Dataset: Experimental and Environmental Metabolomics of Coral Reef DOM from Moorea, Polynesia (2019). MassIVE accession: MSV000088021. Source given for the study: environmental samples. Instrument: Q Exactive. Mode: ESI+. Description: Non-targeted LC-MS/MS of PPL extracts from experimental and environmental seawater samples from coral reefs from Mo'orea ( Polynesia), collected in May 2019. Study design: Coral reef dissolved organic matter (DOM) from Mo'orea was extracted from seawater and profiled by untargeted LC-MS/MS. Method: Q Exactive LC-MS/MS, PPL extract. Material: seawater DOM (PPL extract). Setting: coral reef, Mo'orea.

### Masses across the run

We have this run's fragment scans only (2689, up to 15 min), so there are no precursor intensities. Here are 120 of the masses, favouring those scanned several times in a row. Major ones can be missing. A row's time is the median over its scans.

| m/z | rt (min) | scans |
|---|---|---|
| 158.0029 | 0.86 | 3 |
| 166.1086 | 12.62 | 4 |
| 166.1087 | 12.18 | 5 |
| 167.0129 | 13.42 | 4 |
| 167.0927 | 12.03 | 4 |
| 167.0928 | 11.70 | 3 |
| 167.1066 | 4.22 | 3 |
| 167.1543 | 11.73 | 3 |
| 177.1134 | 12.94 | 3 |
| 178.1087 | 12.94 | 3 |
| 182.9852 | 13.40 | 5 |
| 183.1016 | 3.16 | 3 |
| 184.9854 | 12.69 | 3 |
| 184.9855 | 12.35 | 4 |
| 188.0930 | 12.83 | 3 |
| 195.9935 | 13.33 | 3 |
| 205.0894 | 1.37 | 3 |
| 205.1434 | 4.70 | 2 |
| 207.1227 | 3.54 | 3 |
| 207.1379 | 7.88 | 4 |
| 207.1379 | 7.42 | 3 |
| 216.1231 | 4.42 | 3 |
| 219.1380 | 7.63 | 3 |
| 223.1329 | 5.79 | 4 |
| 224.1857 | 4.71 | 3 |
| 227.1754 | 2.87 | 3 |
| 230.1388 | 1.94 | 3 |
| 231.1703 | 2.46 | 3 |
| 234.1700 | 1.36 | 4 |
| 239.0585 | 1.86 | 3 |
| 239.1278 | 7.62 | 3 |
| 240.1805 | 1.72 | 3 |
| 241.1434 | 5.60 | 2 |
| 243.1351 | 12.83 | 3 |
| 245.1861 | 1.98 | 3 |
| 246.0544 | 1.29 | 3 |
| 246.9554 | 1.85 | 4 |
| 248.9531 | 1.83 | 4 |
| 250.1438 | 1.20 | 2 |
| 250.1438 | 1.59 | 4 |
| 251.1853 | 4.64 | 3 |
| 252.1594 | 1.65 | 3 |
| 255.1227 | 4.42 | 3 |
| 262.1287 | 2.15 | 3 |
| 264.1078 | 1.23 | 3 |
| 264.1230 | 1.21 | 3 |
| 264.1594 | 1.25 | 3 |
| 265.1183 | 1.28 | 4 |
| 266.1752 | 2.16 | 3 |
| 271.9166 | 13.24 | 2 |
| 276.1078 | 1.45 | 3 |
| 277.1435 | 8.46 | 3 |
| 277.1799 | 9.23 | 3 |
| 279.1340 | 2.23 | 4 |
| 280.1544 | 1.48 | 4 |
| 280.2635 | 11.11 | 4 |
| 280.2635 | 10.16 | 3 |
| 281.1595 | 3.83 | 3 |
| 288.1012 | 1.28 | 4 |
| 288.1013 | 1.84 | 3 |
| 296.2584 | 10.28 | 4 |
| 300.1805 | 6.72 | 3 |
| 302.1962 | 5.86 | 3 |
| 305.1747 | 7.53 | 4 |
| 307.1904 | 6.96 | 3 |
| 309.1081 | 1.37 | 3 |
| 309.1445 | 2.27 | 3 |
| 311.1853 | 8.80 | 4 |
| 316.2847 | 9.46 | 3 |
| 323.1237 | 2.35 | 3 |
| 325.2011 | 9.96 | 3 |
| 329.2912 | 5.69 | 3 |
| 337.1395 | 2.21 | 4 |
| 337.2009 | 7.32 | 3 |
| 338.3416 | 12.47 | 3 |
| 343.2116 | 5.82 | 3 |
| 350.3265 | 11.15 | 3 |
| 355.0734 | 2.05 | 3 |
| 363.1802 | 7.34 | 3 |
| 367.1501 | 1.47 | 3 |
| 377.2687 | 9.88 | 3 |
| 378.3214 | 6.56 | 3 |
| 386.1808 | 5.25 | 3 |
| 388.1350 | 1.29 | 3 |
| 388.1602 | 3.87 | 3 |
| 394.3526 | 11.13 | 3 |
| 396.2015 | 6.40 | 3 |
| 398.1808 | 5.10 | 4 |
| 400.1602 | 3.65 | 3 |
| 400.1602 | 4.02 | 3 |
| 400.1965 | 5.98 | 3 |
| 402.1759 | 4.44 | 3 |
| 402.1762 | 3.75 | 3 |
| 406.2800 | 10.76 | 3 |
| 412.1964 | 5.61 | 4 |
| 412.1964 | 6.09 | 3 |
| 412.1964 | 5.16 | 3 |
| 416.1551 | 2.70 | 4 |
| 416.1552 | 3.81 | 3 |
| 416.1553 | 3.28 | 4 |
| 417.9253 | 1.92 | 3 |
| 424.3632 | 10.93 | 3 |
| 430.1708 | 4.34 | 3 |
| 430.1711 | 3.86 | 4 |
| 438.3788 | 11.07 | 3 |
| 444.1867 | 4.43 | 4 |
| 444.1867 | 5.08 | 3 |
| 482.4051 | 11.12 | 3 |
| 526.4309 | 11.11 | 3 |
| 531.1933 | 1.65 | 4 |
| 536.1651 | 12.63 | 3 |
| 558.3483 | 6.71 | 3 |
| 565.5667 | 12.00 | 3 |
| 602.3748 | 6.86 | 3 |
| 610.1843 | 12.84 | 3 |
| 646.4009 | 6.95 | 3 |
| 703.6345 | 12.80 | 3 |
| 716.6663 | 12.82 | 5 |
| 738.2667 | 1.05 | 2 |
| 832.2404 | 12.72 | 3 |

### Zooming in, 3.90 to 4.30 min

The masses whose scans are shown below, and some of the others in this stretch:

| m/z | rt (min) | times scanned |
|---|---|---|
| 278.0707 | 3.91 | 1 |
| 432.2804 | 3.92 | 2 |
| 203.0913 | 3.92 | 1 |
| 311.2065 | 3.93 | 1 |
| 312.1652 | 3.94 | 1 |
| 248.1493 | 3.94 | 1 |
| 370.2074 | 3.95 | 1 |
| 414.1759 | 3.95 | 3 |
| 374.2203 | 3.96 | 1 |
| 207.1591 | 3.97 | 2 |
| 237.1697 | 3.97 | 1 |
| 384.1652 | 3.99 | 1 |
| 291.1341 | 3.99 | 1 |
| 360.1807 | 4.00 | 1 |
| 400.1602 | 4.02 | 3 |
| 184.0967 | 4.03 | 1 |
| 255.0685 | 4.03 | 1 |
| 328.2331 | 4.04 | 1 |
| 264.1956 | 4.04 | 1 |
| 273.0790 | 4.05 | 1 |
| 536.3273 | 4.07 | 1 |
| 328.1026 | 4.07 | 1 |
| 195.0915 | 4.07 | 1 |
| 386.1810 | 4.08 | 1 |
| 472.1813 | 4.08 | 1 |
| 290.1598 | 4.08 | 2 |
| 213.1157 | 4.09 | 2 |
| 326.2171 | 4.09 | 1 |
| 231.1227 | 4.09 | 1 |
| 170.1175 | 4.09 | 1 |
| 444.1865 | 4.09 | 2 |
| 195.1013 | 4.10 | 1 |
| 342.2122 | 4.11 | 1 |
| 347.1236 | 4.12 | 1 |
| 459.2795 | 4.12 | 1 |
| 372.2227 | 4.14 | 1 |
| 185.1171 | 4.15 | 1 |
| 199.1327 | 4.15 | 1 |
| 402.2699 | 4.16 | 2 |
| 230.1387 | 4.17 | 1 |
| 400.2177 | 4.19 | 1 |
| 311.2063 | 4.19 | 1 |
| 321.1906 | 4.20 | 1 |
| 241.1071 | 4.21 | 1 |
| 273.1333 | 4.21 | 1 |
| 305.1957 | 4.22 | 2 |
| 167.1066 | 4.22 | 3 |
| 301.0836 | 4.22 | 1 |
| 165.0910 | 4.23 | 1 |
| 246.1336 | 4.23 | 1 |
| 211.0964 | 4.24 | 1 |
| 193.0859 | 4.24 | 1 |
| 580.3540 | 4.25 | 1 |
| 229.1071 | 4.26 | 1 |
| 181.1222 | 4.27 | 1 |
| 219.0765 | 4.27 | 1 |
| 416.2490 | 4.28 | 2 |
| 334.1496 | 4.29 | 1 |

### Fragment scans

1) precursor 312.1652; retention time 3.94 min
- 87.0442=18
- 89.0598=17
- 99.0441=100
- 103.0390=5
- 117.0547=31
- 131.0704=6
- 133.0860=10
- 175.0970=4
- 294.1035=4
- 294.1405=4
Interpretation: C12H26NO8+; most likely C12H22O8 as [M+NH4]+. No structure assigned. Confidence 0.98.
Peak assignments: 133.0860 C6H13O3+ (C6H13NO5 lost); 131.0704 C6H11O3+ (C6H15NO5 lost); 117.0547 C5H9O3+ (C7H17NO5 lost); 103.0390 C4H7O3+; 99.0441 C5H7O2+; 89.0598 C4H9O2+; 87.0442 C4H7O2+
Candidates for C12H22O8 [M+NH4]+, with the chance of each: 0.27 O=C(O)CCOCCOCCOCCOCCC(=O)O; 0.73 something else

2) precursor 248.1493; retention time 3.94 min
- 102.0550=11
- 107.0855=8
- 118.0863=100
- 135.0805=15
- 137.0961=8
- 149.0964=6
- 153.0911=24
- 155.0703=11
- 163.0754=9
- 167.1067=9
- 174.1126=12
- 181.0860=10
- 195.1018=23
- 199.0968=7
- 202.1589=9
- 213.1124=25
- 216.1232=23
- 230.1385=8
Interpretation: C11H22NO5+; most likely C11H21NO5 as [M+H]+. No structure assigned. Confidence 0.95.
Peak assignments: 230.1385 C11H20NO4+ (H2O lost); 216.1232 C10H18NO4+ (CH4O lost); 213.1124 C11H17O4+ (H2O + NH3 lost); 199.0968 C10H15O4+; 195.1018 C11H15O3+ (2 H2O + NH3 lost); 181.0860 C10H13O3+; 174.1126 C8H16NO3+ (C3H6O2 lost); 167.1067 C10H15O2+; 163.0754 C10H11O2+; 155.0703 C8H11O3+; 153.0911 C9H13O2+; 149.0964 C10H13O+; 137.0961 C9H13O+; 135.0805 C9H11O+; 118.0863 C5H12NO2+ (C6H10O3 lost); 107.0855 C8H11+; 102.0550 C4H8NO2+ (C7H14O3 lost)

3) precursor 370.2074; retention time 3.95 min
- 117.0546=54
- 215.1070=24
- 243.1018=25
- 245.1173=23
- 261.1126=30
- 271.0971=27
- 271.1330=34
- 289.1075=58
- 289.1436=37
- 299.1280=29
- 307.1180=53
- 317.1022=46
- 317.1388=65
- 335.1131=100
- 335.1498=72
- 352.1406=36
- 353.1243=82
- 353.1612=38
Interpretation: Small ions: 117.0546 C5H9O3+.

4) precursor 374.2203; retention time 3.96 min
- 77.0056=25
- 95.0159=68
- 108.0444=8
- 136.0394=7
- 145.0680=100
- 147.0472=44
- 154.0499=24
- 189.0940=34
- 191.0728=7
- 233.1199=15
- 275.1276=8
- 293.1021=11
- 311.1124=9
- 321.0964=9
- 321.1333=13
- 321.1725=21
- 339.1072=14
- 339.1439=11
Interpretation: Small ions: 154.0499 C7H8NO3+, 108.0444 C6H6NO+.

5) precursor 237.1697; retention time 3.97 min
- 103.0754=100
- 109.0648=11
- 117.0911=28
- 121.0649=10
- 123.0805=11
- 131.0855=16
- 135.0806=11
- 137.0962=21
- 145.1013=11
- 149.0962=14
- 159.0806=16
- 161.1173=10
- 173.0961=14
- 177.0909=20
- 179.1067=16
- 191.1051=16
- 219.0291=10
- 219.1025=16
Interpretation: C11H25O5+; most likely C11H24O5 as [M+H]+. No structure assigned. Confidence 0.94. Class: Organooxygen compounds.
Peak assignments: 161.1173 C8H17O3+ (C3H8O2 lost); 149.0962 C10H13O+; 137.0962 C9H13O+; 135.0806 C9H11O+; 123.0805 C8H11O+; 121.0649 C8H9O+; 117.0911 C6H13O2+ (C5H12O3 lost); 109.0648 C7H9O+; 103.0754 C5H11O2+ (C6H14O3 lost)

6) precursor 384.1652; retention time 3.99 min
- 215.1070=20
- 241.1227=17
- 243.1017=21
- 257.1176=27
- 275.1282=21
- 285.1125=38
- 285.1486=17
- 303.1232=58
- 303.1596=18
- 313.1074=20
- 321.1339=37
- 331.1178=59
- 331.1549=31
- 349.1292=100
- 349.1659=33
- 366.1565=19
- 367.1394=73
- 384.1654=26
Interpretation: The ion is C18H26NO8+. Confidence 1.00.
Peak assignments: 384.1654 C18H26NO8+ (precursor); 367.1394 C18H23O8+ (NH3 lost); 349.1292 C18H21O7+ (H2O + NH3 lost); 331.1178 C18H19O6+ (2 H2O + NH3 lost); 321.1339 C17H21O6+ (CH5NO2 lost); 313.1074 C18H17O5+; 303.1232 C17H19O5+; 285.1125 C17H17O4+; 275.1282 C16H19O4+ (C2H7NO4 lost); 257.1176 C16H17O3+; 243.1017 C15H15O3+; 241.1227 C16H17O2+; 215.1070 C14H15O2+ (C4H11NO6 lost)

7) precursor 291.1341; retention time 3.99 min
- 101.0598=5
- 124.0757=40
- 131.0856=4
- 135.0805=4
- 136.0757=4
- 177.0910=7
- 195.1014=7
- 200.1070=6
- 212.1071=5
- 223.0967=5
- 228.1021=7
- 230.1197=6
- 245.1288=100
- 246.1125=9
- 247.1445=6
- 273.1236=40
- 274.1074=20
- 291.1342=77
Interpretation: The ion is C15H19N2O4+. Confidence 0.99.
Peak assignments: 291.1342 C15H19N2O4+ (precursor); 274.1074 C15H16NO4+ (NH3 lost); 273.1236 C15H17N2O3+ (H2O lost); 247.1445 C14H19N2O2+ (CO2 lost); 246.1125 C14H16NO3+ (CH3NO lost); 245.1288 C14H17N2O2+ (CH2O2 lost); 228.1021 C14H14NO2+ (CH5NO2 lost); 223.0967 C12H15O4+ (C3H4N2 lost); 212.1071 C14H14NO+ (CH5NO3 lost); 200.1070 C13H14NO+ (C2H5NO3 lost); 195.1014 C11H15O3+ (C4H4N2O lost); 177.0910 C11H13O2+ (C4H6N2O2 lost); 136.0757 C8H10NO+ (C7H9NO3 lost); 131.0856 C10H11+ (C5H8N2O4 lost); 124.0757 C7H10NO+ (C8H9NO3 lost); 101.0598 C5H9O2+ (C10H10N2O2 lost)

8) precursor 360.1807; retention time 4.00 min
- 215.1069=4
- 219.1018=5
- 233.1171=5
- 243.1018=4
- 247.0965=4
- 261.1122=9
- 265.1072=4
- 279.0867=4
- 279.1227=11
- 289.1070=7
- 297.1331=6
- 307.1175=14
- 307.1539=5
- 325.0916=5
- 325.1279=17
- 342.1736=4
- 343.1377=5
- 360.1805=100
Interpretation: No annotation.

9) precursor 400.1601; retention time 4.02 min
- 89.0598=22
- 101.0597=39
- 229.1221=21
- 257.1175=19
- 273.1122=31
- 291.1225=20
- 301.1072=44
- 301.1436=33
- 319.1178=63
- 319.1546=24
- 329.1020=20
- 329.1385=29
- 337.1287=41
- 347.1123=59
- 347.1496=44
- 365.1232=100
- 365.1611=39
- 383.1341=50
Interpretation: C18H26NO9+; most likely C18H22O9 as [M+NH4]+. No structure assigned. Confidence 0.97.
Peak assignments: 383.1341 C18H23O9+ (NH3 lost); 365.1232 C18H21O8+ (H2O + NH3 lost); 347.1123 C18H19O7+ (2 H2O + NH3 lost); 337.1287 C17H21O7+ (CH5NO2 lost); 329.1020 C18H17O6+; 319.1178 C17H19O6+; 301.1072 C17H17O5+; 291.1225 C16H19O5+ (C2H7NO4 lost); 273.1122 C16H17O4+; 257.1175 C16H17O3+; 229.1221 C15H17O2+ (C3H9NO7 lost); 101.0597 C5H9O2+; 89.0598 C4H9O2+

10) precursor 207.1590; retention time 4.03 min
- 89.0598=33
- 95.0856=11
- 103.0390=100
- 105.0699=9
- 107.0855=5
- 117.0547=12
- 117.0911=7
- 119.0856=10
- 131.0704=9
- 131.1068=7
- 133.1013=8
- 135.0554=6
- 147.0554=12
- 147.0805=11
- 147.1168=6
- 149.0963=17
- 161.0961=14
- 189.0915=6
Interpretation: C10H23O4+; most likely C10H22O4 as [M+H]+. No structure assigned. Confidence 0.87.
Peak assignments: 131.1068 C7H15O2+ (C3H8O2 lost); 119.0856 C9H11+; 117.0911 C6H13O2+ (C4H10O2 lost); 107.0855 C8H11+; 105.0699 C8H9+; 103.0390 C4H7O3+; 95.0856 C7H11+; 89.0598 C4H9O2+ (C6H14O2 lost)

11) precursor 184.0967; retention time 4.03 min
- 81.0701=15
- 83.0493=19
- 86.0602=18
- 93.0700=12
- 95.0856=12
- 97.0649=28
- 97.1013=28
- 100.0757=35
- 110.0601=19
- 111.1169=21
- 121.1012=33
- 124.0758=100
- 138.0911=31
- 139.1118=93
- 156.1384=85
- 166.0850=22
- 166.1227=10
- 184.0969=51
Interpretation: C9H14NO3+; most likely C9H13NO3 as [M+H]+. No structure assigned. Confidence 0.85.
Peak assignments: 184.0969 C9H14NO3+ (precursor); 138.0911 C8H12NO+ (CH2O2 lost); 124.0758 C7H10NO+ (C2H4O2 lost); 110.0601 C6H8NO+ (C3H6O2 lost); 100.0757 C5H10NO+ (C4H4O2 lost); 97.1013 C7H13+ (C2HNO3 lost); 97.0649 C6H9O+ (C3H5NO2 lost); 95.0856 C7H11+ (C2H3NO3 lost); 93.0700 C7H9+ (C2H5NO3 lost); 86.0602 C4H8NO+ (C5H6O2 lost); 83.0493 C5H7O+ (C4H7NO2 lost); 81.0701 C6H9+ (C3H5NO3 lost)

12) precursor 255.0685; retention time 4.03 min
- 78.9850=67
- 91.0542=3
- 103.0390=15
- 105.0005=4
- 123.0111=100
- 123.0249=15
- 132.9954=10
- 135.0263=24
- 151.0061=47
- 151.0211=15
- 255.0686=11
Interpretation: The ion is C12H15O4S+. This ion alone may not settle the call. Confidence 0.94.
Peak assignments: 255.0686 C12H15O4S+ (precursor); 151.0211 C8H7OS+ (C4H8O3 lost); 151.0061 C4H7O4S+ (C8H8 lost); 135.0263 C8H7S+ (C4H8O4 lost); 132.9954 C4H5O3S+ (C8H10O lost); 123.0111 C3H7O3S+ (C9H8O lost); 103.0390 C4H7O3+ (C8H8OS lost); 78.9850 CH3O2S+ (C11H12O2 lost)

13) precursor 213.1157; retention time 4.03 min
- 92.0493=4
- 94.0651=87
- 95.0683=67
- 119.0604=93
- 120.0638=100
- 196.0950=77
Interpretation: Small ions: 94.0651 C6H8N+.

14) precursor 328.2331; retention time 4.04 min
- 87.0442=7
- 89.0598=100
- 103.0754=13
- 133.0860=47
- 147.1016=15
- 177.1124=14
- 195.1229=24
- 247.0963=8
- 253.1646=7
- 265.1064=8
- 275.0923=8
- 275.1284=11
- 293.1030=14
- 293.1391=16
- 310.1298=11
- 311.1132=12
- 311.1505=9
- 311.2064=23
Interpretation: C14H34NO7+; most likely C14H30O7 as [M+NH4]+. No structure assigned. Confidence 0.95.
Peak assignments: 311.2064 C14H31O7+ (NH3 lost); 253.1646 C11H25O6+ (C3H9NO lost); 195.1229 C8H19O5+ (C6H15NO2 lost); 177.1124 C8H17O4+; 147.1016 C7H15O3+; 133.0860 C6H13O3+; 103.0754 C5H11O2+; 89.0598 C4H9O2+; 87.0442 C4H7O2+
Candidates for C14H30O7 [M+NH4]+, with the chance of each: 0.10 OCCCOCCOCCOCCOCCOCCCO; 0.05 OCCCOCCCOCCOCCOCCOCCO (in silico); 0.04 CC(O)COC(C)COCCOCCOCCOCCO (in silico); 0.81 something else

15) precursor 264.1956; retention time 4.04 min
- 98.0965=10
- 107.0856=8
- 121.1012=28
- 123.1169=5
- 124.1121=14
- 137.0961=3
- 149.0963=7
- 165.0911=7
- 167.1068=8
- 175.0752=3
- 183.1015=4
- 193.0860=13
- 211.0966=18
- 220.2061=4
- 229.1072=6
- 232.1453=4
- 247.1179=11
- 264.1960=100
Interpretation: C16H26NO2+; most likely C16H25NO2 as [M+H]+. No structure assigned. Confidence 0.80.
Peak assignments: 264.1960 C16H26NO2+ (precursor); 232.1453 C15H20O2+•; 220.2061 C15H26N+ (CO2 lost); 167.1068 C10H15O2+ (C6H11N lost); 165.0911 C10H13O2+ (C6H13N lost); 149.0963 C10H13O+ (C6H13NO lost); 137.0961 C9H13O+ (C7H13NO lost); 124.1121 C8H14N+ (C8H12O2 lost); 123.1169 C9H15+ (C7H11NO2 lost); 107.0856 C8H11+ (C8H15NO2 lost); 98.0965 C6H12N+ (C10H14O2 lost)

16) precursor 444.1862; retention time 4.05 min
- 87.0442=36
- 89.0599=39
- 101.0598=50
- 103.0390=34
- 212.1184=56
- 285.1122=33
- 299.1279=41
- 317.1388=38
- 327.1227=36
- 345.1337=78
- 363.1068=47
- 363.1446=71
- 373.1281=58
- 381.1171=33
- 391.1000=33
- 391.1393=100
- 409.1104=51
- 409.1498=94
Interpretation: C20H30NO10+; most likely C20H26O10 as [M+NH4]+. No structure assigned. Confidence 0.95.
Peak assignments: 409.1498 C20H25O9+ (H2O + NH3 lost); 391.1393 C20H23O8+ (2 H2O + NH3 lost); 381.1171 C18H21O9+; 373.1281 C20H21O7+; 363.1446 C19H23O7+; 363.1068 C18H19O8+; 345.1337 C19H21O6+; 327.1227 C19H19O5+; 317.1388 C18H21O5+; 299.1279 C18H19O4+; 285.1122 C17H17O4+; 103.0390 C4H7O3+; 101.0598 C5H9O2+; 89.0599 C4H9O2+; 87.0442 C4H7O2+

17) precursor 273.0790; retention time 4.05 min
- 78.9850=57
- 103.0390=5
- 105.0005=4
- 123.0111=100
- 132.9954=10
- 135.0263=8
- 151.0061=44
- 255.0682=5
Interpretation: C12H17O5S+; most likely C12H16O5S as [M+H]+. No structure assigned. Confidence 0.95.
Peak assignments: 255.0682 C12H15O4S+ (H2O lost); 151.0061 C4H7O4S+ (C8H10O lost); 135.0263 C8H7S+ (C4H10O5 lost); 132.9954 C4H5O3S+ (C8H12O2 lost); 123.0111 C3H7O3S+ (C9H10O2 lost); 103.0390 C4H7O3+ (C8H10O2S lost); 78.9850 CH3O2S+ (C11H14O3 lost)

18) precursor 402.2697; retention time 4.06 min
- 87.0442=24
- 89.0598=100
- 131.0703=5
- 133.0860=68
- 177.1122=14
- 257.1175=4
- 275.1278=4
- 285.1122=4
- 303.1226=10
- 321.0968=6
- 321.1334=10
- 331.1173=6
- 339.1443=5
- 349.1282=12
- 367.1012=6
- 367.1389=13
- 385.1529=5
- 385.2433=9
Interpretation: C17H40NO9+; most likely C17H36O9 as [M+NH4]+. No structure assigned. Confidence 0.98.
Peak assignments: 385.2433 C17H37O9+ (NH3 lost); 177.1122 C8H17O4+; 133.0860 C6H13O3+; 131.0703 C6H11O3+; 89.0598 C4H9O2+; 87.0442 C4H7O2+

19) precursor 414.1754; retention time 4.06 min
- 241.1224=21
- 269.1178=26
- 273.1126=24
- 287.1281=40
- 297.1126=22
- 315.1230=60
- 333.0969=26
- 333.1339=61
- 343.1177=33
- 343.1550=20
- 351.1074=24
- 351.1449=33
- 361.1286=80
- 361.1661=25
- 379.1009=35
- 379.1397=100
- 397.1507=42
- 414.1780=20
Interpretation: C19H28NO9+; most likely C19H24O9 as [M+NH4]+. No structure assigned. Confidence 0.98.
Peak assignments: 414.1780 C19H28NO9+ (precursor); 379.1397 C19H23O8+ (H2O + NH3 lost); 361.1286 C19H21O7+ (2 H2O + NH3 lost); 351.1449 C18H23O7+ (CH5NO2 lost); 351.1074 C17H19O8+; 343.1177 C19H19O6+; 333.1339 C18H21O6+; 333.0969 C17H17O7+; 315.1230 C18H19O5+; 297.1126 C18H17O4+; 287.1281 C17H19O4+; 273.1126 C16H17O4+; 269.1178 C17H17O3+; 241.1224 C16H17O2+

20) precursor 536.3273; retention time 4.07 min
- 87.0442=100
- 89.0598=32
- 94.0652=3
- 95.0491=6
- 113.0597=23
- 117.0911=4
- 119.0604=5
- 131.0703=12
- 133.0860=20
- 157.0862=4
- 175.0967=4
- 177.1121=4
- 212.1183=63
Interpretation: C22H50NO13+; most likely C22H46O13 as [M+NH4]+. No structure assigned. Confidence 0.81.
Peak assignments: 177.1121 C8H17O4+; 157.0862 C8H13O3+; 133.0860 C6H13O3+; 131.0703 C6H11O3+; 117.0911 C6H13O2+; 113.0597 C6H9O2+; 95.0491 C6H7O+; 89.0598 C4H9O2+; 87.0442 C4H7O2+

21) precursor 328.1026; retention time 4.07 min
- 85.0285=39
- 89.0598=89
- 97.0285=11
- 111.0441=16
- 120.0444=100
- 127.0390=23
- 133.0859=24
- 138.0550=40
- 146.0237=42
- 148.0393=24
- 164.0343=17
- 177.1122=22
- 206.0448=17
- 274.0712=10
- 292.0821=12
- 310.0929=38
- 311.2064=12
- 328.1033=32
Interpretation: C14H18NO8+; most likely C14H17NO8 as [M+H]+. No structure assigned. Confidence 1.00.
Peak assignments: 328.1033 C14H18NO8+ (precursor); 310.0929 C14H16NO7+ (H2O lost); 292.0821 C14H14NO6+ (2 H2O lost); 274.0712 C14H12NO5+ (3 H2O lost); 206.0448 C10H8NO4+ (C4H10O4 lost); 164.0343 C8H6NO3+ (C6H12O5 lost); 148.0393 C8H6NO2+ (C6H12O6 lost); 138.0550 C7H8NO2+ (C7H10O6 lost); 133.0859 C6H13O3+ (C8H5NO5 lost); 127.0390 C6H7O3+; 120.0444 C7H6NO+; 111.0441 C6H7O2+; 97.0285 C5H5O2+; 89.0598 C4H9O2+; 85.0285 C4H5O2+

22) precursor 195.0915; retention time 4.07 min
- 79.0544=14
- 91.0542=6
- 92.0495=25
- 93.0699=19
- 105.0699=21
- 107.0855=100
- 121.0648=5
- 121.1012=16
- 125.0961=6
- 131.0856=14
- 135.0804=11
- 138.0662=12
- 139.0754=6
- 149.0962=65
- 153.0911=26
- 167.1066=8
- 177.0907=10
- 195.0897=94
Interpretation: Small ions: 131.0856 C10H11+, 107.0855 C8H11+, 91.0542 C7H7+.

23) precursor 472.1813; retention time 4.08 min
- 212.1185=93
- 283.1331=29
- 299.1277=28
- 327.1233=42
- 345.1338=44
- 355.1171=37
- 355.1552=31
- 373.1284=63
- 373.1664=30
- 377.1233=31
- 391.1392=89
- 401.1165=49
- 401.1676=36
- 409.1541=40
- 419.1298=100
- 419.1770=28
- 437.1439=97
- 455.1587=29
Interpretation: The ion is C21H30NO11+. Confidence 1.00.
Peak assignments: 437.1439 C21H25O10+ (H2O + NH3 lost); 401.1676 C18H27NO9+•; 391.1392 C20H23O8+; 377.1233 C19H21O8+; 373.1284 C20H21O7+; 355.1171 C20H19O6+; 345.1338 C19H21O6+; 327.1233 C19H19O5+; 299.1277 C18H19O4+; 283.1331 C18H19O3+

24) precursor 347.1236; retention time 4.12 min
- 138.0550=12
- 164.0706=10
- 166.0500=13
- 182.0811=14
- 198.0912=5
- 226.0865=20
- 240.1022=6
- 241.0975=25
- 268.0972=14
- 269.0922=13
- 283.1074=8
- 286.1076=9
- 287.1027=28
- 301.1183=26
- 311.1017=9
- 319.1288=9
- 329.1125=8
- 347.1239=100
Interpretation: C17H19N2O6+; most likely C17H18N2O6 as [M+H]+. No structure assigned. Confidence 0.80.
Peak assignments: 347.1239 C17H19N2O6+ (precursor); 329.1125 C17H17N2O5+ (H2O lost); 319.1288 C16H19N2O5+ (CO lost); 301.1183 C16H17N2O4+ (CH2O2 lost); 287.1027 C15H15N2O4+ (C2H4O2 lost); 286.1076 C16H16NO4+ (CH3NO2 lost); 283.1074 C16H15N2O3+ (CH2O2 + H2O lost); 269.0922 C15H13N2O3+ (C2H6O3 lost); 268.0972 C16H14NO3+ (CH5NO3 lost); 241.0975 C14H13N2O2+ (C3H6O4 lost); 240.1022 C15H14NO2+ (C2H5NO4 lost); 226.0865 C14H12NO2+ (C3H7NO4 lost); 198.0912 C13H12NO+ (C4H7NO5 lost); 182.0811 C9H12NO3+ (C8H7NO3 lost); 166.0500 C8H8NO3+ (C9H11NO3 lost); 164.0706 C9H10NO2+ (C8H9NO4 lost); 138.0550 C7H8NO2+

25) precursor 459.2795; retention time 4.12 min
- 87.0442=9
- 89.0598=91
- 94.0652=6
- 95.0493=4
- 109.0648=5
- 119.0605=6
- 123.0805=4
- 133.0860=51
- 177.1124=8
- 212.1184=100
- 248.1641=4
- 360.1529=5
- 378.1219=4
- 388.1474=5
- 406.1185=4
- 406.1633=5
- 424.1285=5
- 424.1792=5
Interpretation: The ion is C20H43O11+. Confidence 0.98. Class: Organooxygen compounds.
Peak assignments: 177.1124 C8H17O4+; 133.0860 C6H13O3+; 109.0648 C7H9O+; 95.0493 C6H7O+; 89.0598 C4H9O2+; 87.0442 C4H7O2+

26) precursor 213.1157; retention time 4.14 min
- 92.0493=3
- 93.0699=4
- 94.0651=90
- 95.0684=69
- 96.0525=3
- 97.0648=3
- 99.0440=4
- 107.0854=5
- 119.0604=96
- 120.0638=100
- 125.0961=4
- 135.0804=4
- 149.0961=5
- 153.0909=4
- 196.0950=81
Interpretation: Small ions: 107.0854 C8H11+, 94.0651 C6H8N+.

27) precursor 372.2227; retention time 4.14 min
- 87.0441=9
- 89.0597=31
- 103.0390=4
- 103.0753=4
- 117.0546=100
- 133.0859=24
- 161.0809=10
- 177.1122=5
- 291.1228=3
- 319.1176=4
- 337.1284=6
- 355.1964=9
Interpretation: Likely COC(=O)COCCOCCOCCOCCOCCOCCO (C15H30O9, [M+NH4]+). Confidence 0.73.
Peak assignments: 355.1964 C15H31O9+ (NH3 lost); 177.1122 C8H17O4+ (piece *CCOCCOCCOCCO); 161.0809 C7H13O4+; 133.0859 C6H13O3+ (piece *CCOCCOCCO); 117.0546 C5H9O3+; 103.0390 C4H7O3+; 89.0597 C4H9O2+ (piece *CCOCCO); 87.0441 C4H7O2+
Candidates for C15H30O9 [M+NH4]+, with the chance of each: 0.73 COC(=O)COCCOCCOCCOCCOCCOCCO; 0.05 O=C(O)CCOCCOCCOCCOCCOCCOCCO; 0.22 something else

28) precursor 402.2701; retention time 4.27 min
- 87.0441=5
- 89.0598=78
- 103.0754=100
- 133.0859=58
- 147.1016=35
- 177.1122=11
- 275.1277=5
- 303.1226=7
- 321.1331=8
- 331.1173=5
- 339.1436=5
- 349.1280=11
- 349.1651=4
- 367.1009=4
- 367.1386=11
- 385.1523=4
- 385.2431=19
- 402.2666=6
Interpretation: [M+NH4]+ of C17H36O9; a weak lead is COCCOCCOCCOCCOCCOCCOCCOCCO or something close to it. Confidence 0.52.
Peak assignments: 402.2666 C17H40NO9+ (precursor); 385.2431 C17H37O9+ (NH3 lost); 177.1122 C8H17O4+; 147.1016 C7H15O3+; 133.0859 C6H13O3+; 103.0754 C5H11O2+; 89.0598 C4H9O2+; 87.0441 C4H7O2+
Candidates for C17H36O9 [M+NH4]+, with the chance of each: 0.35 COCCOCCOCCOCCOCCOCCOCCOCCO; 0.65 something else

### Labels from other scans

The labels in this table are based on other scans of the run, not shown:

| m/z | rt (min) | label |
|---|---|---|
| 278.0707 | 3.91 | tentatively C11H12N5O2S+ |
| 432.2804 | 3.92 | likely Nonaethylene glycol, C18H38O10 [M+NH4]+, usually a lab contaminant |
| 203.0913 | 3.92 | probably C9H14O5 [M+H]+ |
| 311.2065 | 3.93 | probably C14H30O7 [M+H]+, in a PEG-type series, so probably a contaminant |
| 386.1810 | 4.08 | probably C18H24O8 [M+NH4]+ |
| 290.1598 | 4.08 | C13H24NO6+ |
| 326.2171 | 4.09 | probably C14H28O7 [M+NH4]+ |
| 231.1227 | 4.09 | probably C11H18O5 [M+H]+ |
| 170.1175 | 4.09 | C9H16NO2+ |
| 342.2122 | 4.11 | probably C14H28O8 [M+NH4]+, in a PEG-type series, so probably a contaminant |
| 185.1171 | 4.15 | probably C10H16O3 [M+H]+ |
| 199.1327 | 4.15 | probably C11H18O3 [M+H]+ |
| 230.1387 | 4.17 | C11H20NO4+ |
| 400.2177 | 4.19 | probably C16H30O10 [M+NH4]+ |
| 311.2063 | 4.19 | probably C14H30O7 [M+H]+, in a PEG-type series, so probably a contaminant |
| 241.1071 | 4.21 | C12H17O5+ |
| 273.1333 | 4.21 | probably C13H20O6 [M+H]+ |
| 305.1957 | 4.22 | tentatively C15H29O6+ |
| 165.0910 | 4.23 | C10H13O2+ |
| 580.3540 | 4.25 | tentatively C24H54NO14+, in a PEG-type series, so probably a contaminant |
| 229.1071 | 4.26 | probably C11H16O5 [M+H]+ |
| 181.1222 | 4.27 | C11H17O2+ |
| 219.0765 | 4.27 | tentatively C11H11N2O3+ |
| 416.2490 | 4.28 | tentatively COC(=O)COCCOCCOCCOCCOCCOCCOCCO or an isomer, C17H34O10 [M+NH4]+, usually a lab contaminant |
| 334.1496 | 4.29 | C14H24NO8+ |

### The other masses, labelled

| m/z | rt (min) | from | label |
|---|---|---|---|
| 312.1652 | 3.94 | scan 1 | probably C12H22O8 [M+NH4]+ |
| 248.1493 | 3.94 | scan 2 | probably C11H21NO5 [M+H]+ |
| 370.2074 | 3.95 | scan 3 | unlabelled |
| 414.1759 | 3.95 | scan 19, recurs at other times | probably C19H24O9 [M+NH4]+ (perhaps background, or a peak's tail) |
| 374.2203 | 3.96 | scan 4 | unlabelled |
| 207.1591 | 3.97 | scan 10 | probably C10H22O4 [M+H]+ |
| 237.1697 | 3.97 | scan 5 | probably C11H24O5 [M+H]+ |
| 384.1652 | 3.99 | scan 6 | C18H26NO8+ |
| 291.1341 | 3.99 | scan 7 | C15H19N2O4+ |
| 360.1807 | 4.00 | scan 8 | unlabelled |
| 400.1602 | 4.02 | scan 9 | probably C18H22O9 [M+NH4]+ |
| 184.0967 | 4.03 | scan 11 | probably C9H13NO3 [M+H]+ |
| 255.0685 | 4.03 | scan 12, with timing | probably [M+H-H2O]+ of the molecule that gives 273.0790 (C12H16O5S) |
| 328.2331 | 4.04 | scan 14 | probably C14H30O7 [M+NH4]+ |
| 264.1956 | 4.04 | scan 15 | probably C16H25NO2 [M+H]+ |
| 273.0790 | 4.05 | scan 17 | probably C12H16O5S [M+H]+ |
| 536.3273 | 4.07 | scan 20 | probably C22H46O13 [M+NH4]+, in a PEG-type series, so probably a contaminant |
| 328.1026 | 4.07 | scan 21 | probably C14H17NO8 [M+H]+ |
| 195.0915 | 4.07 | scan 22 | unlabelled |
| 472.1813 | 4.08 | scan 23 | C21H30NO11+ |
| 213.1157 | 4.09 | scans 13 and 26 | unlabelled |
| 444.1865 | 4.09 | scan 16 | probably C20H26O10 [M+NH4]+ |
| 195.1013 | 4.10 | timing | probably [M+H-2H2O]+ of the molecule that gives 231.1227 (C11H18O5) |
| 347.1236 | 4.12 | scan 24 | probably C17H18N2O6 [M+H]+ |
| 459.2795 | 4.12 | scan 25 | C20H43O11+ |
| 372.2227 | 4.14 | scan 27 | likely COC(=O)COCCOCCOCCOCCOCCOCCO, C15H30O9 [M+NH4]+, usually a lab contaminant |
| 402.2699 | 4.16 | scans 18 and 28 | tentatively COCCOCCOCCOCCOCCOCCOCCOCCO or an isomer, C17H36O9 [M+NH4]+, usually a lab contaminant |
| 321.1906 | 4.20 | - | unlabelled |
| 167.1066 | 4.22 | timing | probably [M+H-H2O]+ of the molecule that gives 185.1171 (C10H16O3) |
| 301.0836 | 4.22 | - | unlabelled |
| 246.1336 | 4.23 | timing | probably [M+NH4]+ of the molecule that gives 229.1071 (C11H16O5) |
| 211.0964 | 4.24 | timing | probably [M+H-H2O]+ of the molecule that gives 229.1071 (C11H16O5) |
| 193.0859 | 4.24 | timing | probably [M+H-2H2O]+ of the molecule that gives 229.1071 (C11H16O5) |

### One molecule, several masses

- At 4.05 min, 2 masses probably come from one molecule, C12H16O5S: 273.0790 [M+H]+ and 255.0685 [M+H-H2O]+.
- At 4.09 min, 2 masses probably come from one molecule, C11H18O5: 231.1227 [M+H]+ and 195.1013 [M+H-2H2O]+.
- At 4.15 min, 2 masses probably come from one molecule, C10H16O3: 185.1171 [M+H]+ and 167.1066 [M+H-H2O]+.
- At 4.26 min, 4 masses probably come from one molecule, C11H16O5: 229.1071 [M+H]+, 246.1336 [M+NH4]+, 211.0964 [M+H-H2O]+ and 193.0859 [M+H-2H2O]+.